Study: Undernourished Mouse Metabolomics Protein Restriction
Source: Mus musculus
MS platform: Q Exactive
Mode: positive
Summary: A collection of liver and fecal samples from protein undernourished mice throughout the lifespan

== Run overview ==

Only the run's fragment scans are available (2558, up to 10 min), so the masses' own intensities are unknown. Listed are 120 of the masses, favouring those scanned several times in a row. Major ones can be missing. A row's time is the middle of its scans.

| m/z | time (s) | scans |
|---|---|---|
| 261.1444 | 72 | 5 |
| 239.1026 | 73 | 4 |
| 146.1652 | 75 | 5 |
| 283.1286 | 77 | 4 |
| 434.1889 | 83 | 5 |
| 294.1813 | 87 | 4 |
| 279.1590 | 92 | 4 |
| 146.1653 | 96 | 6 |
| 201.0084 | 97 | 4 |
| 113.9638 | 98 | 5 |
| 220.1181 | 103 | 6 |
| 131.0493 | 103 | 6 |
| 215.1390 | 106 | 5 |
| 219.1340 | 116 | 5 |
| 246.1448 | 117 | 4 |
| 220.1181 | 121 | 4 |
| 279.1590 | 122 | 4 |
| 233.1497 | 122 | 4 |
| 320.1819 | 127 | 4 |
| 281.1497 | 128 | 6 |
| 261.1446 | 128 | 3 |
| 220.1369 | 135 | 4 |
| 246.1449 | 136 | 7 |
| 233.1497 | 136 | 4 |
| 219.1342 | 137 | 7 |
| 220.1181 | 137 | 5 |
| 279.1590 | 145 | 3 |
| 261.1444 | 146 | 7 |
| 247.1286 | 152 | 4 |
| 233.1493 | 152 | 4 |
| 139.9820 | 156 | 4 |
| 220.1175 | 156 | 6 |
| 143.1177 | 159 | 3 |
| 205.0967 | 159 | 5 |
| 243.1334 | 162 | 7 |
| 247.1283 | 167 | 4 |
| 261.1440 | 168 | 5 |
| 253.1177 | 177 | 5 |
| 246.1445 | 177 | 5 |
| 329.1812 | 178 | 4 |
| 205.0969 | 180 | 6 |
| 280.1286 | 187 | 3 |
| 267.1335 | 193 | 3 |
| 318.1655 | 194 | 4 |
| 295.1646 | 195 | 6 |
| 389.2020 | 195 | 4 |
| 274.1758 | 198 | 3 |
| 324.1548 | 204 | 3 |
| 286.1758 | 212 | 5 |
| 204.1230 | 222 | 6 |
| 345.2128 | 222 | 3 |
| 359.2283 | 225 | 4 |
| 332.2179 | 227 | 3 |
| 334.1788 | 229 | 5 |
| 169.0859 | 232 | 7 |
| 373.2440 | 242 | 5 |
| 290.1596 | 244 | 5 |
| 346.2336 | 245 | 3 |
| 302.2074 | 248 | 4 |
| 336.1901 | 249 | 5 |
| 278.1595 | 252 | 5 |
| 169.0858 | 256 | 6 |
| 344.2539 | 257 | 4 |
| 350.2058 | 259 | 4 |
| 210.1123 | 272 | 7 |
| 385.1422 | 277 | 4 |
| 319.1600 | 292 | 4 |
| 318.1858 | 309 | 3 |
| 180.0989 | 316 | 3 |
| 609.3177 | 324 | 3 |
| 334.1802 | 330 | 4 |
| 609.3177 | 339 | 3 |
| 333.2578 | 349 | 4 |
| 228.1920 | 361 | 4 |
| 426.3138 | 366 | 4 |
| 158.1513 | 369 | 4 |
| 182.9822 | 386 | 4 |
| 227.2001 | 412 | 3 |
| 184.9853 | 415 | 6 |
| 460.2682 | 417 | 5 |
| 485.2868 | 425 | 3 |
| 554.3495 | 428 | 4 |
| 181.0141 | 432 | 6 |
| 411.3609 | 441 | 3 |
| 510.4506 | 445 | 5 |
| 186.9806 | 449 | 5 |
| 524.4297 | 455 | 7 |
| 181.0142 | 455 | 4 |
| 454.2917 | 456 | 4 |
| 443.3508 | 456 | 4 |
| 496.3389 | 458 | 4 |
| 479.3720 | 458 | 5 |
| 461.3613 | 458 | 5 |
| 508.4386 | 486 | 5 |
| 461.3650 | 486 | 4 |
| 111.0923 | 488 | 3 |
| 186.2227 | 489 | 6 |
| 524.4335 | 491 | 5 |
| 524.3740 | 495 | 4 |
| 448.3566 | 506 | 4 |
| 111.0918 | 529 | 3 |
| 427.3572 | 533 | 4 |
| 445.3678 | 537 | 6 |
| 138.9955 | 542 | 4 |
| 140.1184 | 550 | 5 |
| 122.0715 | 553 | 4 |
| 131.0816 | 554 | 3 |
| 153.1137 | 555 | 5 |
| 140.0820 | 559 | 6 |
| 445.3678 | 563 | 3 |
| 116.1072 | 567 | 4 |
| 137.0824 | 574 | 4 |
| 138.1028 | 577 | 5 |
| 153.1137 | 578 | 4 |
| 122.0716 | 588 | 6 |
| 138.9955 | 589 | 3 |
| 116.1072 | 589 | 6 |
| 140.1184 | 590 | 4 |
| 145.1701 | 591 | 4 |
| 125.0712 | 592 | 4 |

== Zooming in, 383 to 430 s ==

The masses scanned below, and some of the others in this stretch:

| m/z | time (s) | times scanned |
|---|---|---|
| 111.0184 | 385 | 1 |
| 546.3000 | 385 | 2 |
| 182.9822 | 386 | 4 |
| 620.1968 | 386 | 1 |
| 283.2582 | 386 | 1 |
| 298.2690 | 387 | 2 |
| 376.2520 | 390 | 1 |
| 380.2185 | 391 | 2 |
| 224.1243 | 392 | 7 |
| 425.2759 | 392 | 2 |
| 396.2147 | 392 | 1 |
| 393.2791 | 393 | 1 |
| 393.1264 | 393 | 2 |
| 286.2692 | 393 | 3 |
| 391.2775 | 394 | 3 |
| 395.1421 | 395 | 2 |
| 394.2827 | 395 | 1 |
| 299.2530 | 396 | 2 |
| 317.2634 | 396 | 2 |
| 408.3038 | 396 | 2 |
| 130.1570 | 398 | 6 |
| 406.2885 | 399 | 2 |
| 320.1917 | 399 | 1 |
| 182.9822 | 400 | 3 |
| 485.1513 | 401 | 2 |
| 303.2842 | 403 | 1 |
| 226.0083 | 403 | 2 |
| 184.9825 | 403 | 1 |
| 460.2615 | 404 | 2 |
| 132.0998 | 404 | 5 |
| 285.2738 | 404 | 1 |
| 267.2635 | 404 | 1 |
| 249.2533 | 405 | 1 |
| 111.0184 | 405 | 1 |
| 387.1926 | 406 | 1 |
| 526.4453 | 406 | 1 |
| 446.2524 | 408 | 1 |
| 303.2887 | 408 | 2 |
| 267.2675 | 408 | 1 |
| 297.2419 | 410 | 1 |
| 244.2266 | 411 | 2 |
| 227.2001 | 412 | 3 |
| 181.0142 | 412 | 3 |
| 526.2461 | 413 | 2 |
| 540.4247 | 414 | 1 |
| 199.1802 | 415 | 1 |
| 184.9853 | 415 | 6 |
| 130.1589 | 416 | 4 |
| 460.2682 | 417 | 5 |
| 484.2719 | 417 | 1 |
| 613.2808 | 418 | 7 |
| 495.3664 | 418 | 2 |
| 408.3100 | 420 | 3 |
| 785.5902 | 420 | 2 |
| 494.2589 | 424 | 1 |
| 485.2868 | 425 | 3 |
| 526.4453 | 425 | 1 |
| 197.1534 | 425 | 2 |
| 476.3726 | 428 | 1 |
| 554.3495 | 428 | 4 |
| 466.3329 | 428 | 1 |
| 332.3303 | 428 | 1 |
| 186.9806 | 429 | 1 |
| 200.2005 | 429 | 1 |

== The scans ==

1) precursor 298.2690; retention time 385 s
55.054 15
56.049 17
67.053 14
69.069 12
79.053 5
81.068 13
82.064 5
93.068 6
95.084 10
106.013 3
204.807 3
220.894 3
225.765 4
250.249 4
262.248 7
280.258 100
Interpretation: Precursor loses H2O to 280.258. By mass alone: 69.069 C5H9+, 56.049 C3H6N+, 55.054 C4H7+.

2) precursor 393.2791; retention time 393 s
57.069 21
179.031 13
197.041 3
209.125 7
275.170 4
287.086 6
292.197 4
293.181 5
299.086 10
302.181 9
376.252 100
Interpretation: Precursor loses NH3 to 376.252. By mass alone: 57.069 C4H9+. Tentative formulas, best first: C19H41N2O4S+, score 0.19.

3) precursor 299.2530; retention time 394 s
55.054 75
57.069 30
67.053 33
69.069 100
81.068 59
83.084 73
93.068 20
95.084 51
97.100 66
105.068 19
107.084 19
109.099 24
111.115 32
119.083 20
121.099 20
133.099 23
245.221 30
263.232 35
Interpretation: Precursor loses 2 H2O to 263.232, 3 H2O to 245.221. By mass alone: 69.069 C5H9+, 57.069 C4H9+, 55.054 C4H7+.

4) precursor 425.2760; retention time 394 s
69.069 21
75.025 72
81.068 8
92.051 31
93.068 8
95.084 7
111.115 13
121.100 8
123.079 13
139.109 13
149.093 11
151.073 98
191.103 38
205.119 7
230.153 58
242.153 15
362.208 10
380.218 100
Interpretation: Precursor loses C2H7N to 380.218. By mass alone: 69.069 C5H9+.

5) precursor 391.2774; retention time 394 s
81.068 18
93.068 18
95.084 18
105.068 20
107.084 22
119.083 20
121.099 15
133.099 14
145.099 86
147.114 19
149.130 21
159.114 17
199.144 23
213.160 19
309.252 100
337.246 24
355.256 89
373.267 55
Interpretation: Precursor loses H2O to 373.267, 2 H2O to 355.256, 3 H2O to 337.246.

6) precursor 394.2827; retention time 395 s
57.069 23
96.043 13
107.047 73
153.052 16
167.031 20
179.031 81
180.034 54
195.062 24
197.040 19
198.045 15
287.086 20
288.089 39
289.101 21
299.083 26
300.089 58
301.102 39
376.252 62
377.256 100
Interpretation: Precursor loses NH3 to 377.256. By mass alone: 57.069 C4H9+.

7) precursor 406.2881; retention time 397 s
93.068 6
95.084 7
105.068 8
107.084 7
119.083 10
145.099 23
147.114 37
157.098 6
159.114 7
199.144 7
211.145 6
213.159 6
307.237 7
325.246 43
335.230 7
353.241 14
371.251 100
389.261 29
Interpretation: Precursor loses NH3 to 389.261, H2O + NH3 to 371.251.

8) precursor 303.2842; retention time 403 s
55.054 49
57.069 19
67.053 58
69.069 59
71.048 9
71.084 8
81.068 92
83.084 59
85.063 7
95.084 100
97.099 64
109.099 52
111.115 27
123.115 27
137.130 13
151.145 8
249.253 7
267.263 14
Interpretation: Precursor loses 2 H2O to 267.263. By mass alone: 69.069 C5H9+, 57.069 C4H9+, 55.054 C4H7+.

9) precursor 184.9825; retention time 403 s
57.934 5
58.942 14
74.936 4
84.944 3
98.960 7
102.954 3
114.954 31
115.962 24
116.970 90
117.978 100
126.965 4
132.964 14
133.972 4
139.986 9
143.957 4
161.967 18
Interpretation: Reads as inorganic or metal-containing ion.

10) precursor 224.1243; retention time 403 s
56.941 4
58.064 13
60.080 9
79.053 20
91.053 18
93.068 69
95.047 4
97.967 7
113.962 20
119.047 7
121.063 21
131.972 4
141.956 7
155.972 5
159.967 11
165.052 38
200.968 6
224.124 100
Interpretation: Precursor loses C3H9N to 165.052. By mass alone: 60.080 C3H10N+, 58.064 C3H8N+.

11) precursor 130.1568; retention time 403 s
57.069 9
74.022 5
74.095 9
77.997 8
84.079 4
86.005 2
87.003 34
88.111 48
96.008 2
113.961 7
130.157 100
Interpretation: Precursor loses C3H6 to 88.111, C4H8 to 74.095. By mass alone: 57.069 C4H9+.

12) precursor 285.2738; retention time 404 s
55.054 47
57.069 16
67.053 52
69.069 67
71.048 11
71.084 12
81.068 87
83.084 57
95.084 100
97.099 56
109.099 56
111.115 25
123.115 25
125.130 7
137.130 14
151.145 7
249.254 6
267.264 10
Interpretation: By mass alone: 69.069 C5H9+, 57.069 C4H9+, 55.054 C4H7+.

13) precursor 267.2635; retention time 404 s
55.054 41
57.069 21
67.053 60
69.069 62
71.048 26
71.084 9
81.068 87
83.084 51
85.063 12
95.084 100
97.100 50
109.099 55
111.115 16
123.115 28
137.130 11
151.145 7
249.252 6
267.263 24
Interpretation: By mass alone: 57.069 C4H9+, 55.054 C4H7+.

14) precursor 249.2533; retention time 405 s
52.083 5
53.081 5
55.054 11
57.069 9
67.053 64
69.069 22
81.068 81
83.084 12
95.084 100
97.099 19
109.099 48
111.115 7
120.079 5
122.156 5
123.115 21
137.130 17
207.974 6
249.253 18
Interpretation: By mass alone: 57.069 C4H9+.

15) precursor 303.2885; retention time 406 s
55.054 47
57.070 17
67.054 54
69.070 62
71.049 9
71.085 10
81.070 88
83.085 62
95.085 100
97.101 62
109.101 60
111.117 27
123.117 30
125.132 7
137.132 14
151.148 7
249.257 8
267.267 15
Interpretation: Level 3: related to the [M+H-H2O]+ ion of 9,10-Dihydroxystearic acid, CCCCCCCCC(O)C(O)CCCCCCCC(=O)O, with +H4 (+4.0313 Da). That gives C18H39O3+. Probably four more hydrogens; the site is not known. Treat the relationship as a lead only.
Fragment ions: 55.054 C4H7+ | 57.070 C4H9+ | 67.054 C5H7+ | 69.070 C5H9+ | 71.085 C5H11+ | 81.070 C6H9+ | 83.085 C6H11+ | 95.085 C7H11+ | 97.101 C7H13+ | 109.101 C8H13+ | 111.117 C8H15+ | 123.117 C9H15+ | 137.132 C10H17+ | 151.148 C11H19+ | 249.257 C18H33+ (3 H2O lost) | 267.267 C18H35O+ (2 H2O lost)

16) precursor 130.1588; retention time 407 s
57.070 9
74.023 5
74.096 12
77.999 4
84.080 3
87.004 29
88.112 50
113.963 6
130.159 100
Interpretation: The ion is C8H20N+. Likely class: Organonitrogen compounds.
Fragment ions: 57.070 C4H9+ (C4H11N lost) | 74.096 C4H12N+ (C4H8 lost) | 88.112 C5H14N+ (C3H6 lost) | 130.159 precursor

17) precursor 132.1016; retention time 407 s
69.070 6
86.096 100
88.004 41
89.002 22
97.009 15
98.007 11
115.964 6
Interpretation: C6H14NO2+; most likely C6H13NO2 as [M+H]+. No structure assigned. Likely class: Carboxylic acids and derivatives.
Fragment ions: 69.070 C5H9+ (CH5NO2 lost) | 86.096 C5H12N+ (CH2O2 lost)
Candidates for C6H13NO2 [M+H]+, with the chance of each: 0.13 Leucine, CC(C)CC(N)C(=O)O | 0.06 Isoleucine, CCC(C)C(N)C(=O)O | 0.04 Norleucine, CCCCC(N)C(=O)O | 0.77 other

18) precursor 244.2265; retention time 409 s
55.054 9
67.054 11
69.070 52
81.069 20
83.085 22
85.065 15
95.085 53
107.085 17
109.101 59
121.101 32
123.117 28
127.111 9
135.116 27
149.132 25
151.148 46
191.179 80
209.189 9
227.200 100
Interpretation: The ion is C14H30NO2+.
Fragment ions: 55.054 C4H7+ | 67.054 C5H7+ | 69.070 C5H9+ | 81.069 C6H9+ | 83.085 C6H11+ | 85.065 C5H9O+ | 95.085 C7H11+ | 107.085 C8H11+ | 109.101 C8H13+ | 121.101 C9H13+ | 123.117 C9H15+ | 127.111 C8H15O+ | 149.132 C11H17+ | 151.148 C11H19+ | 191.179 C14H23+ (2 H2O + NH3 lost) | 209.189 C14H25O+ (H2O + NH3 lost) | 227.200 C14H27O2+ (NH3 lost)

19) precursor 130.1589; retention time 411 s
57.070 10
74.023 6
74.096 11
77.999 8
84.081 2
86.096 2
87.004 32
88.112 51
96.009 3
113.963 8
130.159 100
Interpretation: The ion is C8H20N+. Likely class: Organonitrogen compounds.
Fragment ions: 57.070 C4H9+ (C4H11N lost) | 74.096 C4H12N+ (C4H8 lost) | 88.112 C5H14N+ (C3H6 lost) | 130.159 precursor

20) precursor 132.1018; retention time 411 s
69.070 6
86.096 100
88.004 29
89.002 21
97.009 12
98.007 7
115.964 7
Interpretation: C6H14NO2+; most likely C6H13NO2 as [M+H]+. No structure assigned.
Fragment ions: 69.070 C5H9+ (CH5NO2 lost) | 86.096 C5H12N+ (CH2O2 lost)
Candidates for C6H13NO2 [M+H]+, with the chance of each: 0.13 Leucine, CC(C)CC(N)C(=O)O | 0.06 Isoleucine, CCC(C)C(N)C(=O)O | 0.04 Norleucine, CCCCC(N)C(=O)O | 0.77 other

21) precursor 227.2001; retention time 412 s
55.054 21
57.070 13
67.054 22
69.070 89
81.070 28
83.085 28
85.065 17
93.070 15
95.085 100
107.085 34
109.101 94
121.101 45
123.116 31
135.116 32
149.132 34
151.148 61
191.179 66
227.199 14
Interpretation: The ion is C14H27O2+.
Fragment ions: 55.054 C4H7+ | 57.070 C4H9+ | 67.054 C5H7+ | 69.070 C5H9+ | 81.070 C6H9+ | 83.085 C6H11+ | 85.065 C5H9O+ | 93.070 C7H9+ | 95.085 C7H11+ | 107.085 C8H11+ | 109.101 C8H13+ | 121.101 C9H13+ | 123.116 C9H15+ | 149.132 C11H17+ | 151.148 C11H19+ (C3H8O2 lost) | 191.179 C14H23+ (2 H2O lost) | 227.199 precursor

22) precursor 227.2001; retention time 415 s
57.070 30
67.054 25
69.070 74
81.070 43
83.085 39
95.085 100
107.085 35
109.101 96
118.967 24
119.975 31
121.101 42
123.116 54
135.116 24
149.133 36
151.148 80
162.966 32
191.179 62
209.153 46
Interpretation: C14H27O2+; most likely C14H26O2 as [M+H]+. No structure assigned.
Fragment ions: 57.070 C4H9+ | 67.054 C5H7+ | 69.070 C5H9+ | 81.070 C6H9+ | 83.085 C6H11+ | 95.085 C7H11+ | 107.085 C8H11+ | 109.101 C8H13+ | 121.101 C9H13+ | 123.116 C9H15+ | 149.133 C11H17+ | 151.148 C11H19+ (C3H8O2 lost) | 191.179 C14H23+ (2 H2O lost)

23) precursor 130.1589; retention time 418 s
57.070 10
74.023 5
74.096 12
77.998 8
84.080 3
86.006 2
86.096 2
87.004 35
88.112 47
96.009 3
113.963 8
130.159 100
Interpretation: The ion is C8H20N+. Likely class: Organonitrogen compounds.
Fragment ions: 57.070 C4H9+ (C4H11N lost) | 74.096 C4H12N+ (C4H8 lost) | 86.096 C5H12N+ (C3H8 lost) | 88.112 C5H14N+ (C3H6 lost) | 130.159 precursor

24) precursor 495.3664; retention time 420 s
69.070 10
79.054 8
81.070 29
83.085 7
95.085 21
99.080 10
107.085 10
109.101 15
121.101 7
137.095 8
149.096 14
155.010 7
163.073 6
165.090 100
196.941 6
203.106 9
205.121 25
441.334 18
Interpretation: C29H51O6+; most likely C29H50O6 as [M+H]+. No structure assigned.
Fragment ions: 69.070 C5H9+ | 79.054 C6H7+ | 81.070 C6H9+ | 83.085 C6H11+ | 95.085 C7H11+ | 99.080 C6H11O+ | 107.085 C8H11+ | 109.101 C8H13+ | 121.101 C9H13+ | 137.095 C9H13O+ | 149.096 C10H13O+ | 165.090 C10H13O2+ | 203.106 C13H15O2+ | 205.121 C13H17O2+ | 441.334 C29H45O3+ (3 H2O lost)

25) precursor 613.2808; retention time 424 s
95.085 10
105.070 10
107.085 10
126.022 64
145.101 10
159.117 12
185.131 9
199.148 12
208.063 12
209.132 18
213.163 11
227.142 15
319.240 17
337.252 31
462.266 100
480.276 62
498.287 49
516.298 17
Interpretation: Tentatively 3-Sulfocholyltaurine, CC(CCC(=O)NCCS(=O)(=O)O)C1CCC2C3C(O)CC4CC(OS(=O)(=O)O)CCC4(C)C3CC(O)C12C or a related isomer (C26H45NO10S2, [M+NH4]+). Likely class: Steroids and steroid derivatives.
Fragment ions: 95.085 C7H11+ | 105.070 C8H9+ | 107.085 C8H11+ | 126.022 C2H8NO3S+ | 145.101 C11H13+ | 159.117 C12H15+ | 185.131 C14H17+ | 199.148 C15H19+ | 208.063 C7H14NO4S+ | 213.163 C16H21+ | 227.142 C16H19O+ | 480.276 C22H42NO10+ | 516.298 C26H46NO7S+ (H3NO3S lost)
Candidates for C26H45NO10S2 [M+NH4]+, with the chance of each: 0.26 3-Sulfocholyltaurine, CC(CCC(=O)NCCS(=O)(=O)O)C1CCC2C3C(O)CC4CC(OS(=O)(=O)O)CCC4(C)C3CC(O)C12C | 0.16 CC(CCC(=O)NCCS(=O)(=O)O)C1CCC2C3C(OS(=O)(=O)O)CC4CC(O)CCC4(C)C3CC(O)C12C | 0.58 other

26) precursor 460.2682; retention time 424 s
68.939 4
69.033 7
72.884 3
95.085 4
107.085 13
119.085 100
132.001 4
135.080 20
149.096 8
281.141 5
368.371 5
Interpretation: Ion formula probably C26H38NO6+. This scan alone may not settle the call.
Fragment ions: 69.033 C4H5O+ | 95.085 C7H11+ | 107.085 C8H11+ | 119.085 C9H11+ | 135.080 C9H11O+ | 149.096 C10H13O+

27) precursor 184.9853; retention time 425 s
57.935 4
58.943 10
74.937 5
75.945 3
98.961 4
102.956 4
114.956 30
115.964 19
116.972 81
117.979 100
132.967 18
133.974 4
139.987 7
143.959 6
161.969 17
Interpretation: Reads as inorganic or metal-containing ion.

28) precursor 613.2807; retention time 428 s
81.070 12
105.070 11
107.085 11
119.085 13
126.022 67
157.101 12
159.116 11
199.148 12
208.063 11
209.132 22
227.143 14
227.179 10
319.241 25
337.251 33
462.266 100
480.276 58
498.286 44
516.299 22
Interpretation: Tentatively 3-Sulfocholyltaurine, CC(CCC(=O)NCCS(=O)(=O)O)C1CCC2C3C(O)CC4CC(OS(=O)(=O)O)CCC4(C)C3CC(O)C12C or a related isomer (C26H45NO10S2, [M+NH4]+). Likely class: Steroids and steroid derivatives.
Fragment ions: 81.070 C6H9+ | 105.070 C8H9+ | 107.085 C8H11+ | 119.085 C9H11+ | 126.022 C2H8NO3S+ | 157.101 C12H13+ | 159.116 C12H15+ | 199.148 C15H19+ | 208.063 C7H14NO4S+ | 227.143 C16H19O+ | 227.179 C17H23+ | 480.276 C22H42NO10+ | 516.299 C26H46NO7S+ (H3NO3S lost)
Candidates for C26H45NO10S2 [M+NH4]+, with the chance of each: 0.26 3-Sulfocholyltaurine, CC(CCC(=O)NCCS(=O)(=O)O)C1CCC2C3C(O)CC4CC(OS(=O)(=O)O)CCC4(C)C3CC(O)C12C | 0.16 CC(CCC(=O)NCCS(=O)(=O)O)C1CCC2C3C(OS(=O)(=O)O)CC4CC(O)CCC4(C)C3CC(O)C12C | 0.58 other

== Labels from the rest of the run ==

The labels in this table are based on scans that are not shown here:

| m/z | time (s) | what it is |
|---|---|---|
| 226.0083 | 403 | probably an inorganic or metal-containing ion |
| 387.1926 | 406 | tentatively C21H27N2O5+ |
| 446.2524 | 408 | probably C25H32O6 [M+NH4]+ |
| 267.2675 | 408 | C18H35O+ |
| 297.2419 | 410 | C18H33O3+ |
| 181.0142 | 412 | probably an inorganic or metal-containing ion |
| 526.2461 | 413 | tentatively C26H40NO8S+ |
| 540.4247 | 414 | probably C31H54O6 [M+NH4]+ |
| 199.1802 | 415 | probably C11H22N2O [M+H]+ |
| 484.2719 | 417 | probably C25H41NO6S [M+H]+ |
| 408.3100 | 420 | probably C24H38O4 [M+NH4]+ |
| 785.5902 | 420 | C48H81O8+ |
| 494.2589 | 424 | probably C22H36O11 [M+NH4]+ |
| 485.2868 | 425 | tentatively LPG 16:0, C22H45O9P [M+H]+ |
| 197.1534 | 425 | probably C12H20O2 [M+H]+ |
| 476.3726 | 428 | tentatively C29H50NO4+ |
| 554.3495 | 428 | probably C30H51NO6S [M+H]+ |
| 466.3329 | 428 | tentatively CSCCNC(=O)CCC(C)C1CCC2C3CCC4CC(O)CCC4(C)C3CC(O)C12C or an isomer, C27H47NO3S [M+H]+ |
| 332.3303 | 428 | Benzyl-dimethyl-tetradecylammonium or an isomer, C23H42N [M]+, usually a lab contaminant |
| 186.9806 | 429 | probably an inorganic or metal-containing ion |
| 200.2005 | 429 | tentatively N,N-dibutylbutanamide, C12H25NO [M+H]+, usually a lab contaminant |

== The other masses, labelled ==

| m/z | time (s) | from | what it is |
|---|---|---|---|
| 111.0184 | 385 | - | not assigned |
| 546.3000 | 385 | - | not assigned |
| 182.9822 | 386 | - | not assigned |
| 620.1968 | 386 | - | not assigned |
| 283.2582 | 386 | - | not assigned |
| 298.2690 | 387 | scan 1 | not assigned |
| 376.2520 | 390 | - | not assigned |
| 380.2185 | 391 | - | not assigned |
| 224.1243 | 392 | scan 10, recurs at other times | not assigned (perhaps background, or a peak's tail) |
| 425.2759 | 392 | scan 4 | not assigned |
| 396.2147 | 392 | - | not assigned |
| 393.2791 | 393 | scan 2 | not assigned |
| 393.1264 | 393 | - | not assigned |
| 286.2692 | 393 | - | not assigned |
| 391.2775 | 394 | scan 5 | not assigned |
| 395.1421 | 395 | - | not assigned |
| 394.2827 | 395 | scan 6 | not assigned |
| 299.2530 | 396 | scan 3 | not assigned |
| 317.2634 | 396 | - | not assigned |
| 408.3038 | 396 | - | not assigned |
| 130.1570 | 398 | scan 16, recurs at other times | C8H20N+ (perhaps background, or a peak's tail) |
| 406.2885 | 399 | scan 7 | not assigned |
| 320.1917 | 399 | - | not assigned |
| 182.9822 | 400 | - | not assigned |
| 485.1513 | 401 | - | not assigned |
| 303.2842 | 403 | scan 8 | not assigned |
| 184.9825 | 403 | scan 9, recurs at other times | probably an inorganic or metal-containing ion (perhaps background, or a peak's tail) |
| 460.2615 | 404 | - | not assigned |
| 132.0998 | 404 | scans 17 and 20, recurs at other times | probably C6H13NO2 [M+H]+ (perhaps background, or a peak's tail) |
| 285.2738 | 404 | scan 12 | not assigned |
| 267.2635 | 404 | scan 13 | not assigned |
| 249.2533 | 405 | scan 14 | not assigned |
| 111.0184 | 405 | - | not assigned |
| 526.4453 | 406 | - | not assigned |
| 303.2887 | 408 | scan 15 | C18H39O3+ |
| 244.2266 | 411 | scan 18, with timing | probably [M+NH4]+ of the molecule that gives 227.2001 (C14H26O2) |
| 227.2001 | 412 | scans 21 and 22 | probably C14H26O2 [M+H]+ |
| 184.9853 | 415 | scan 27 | probably an inorganic or metal-containing ion |
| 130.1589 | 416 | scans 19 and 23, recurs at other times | C8H20N+ (perhaps background, or a peak's tail) |
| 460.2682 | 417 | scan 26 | tentatively C26H38NO6+ |
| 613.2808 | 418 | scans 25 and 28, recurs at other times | tentatively 3-Sulfocholyltaurine or an isomer, C26H45NO10S2 [M+NH4]+ (perhaps background, or a peak's tail) |
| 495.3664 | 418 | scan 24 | probably C29H50O6 [M+H]+ |
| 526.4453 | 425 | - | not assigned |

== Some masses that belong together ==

- At 412 s, 2 masses probably come from one molecule, C14H26O2: 227.2001 [M+H]+ and 244.2266 [M+NH4]+.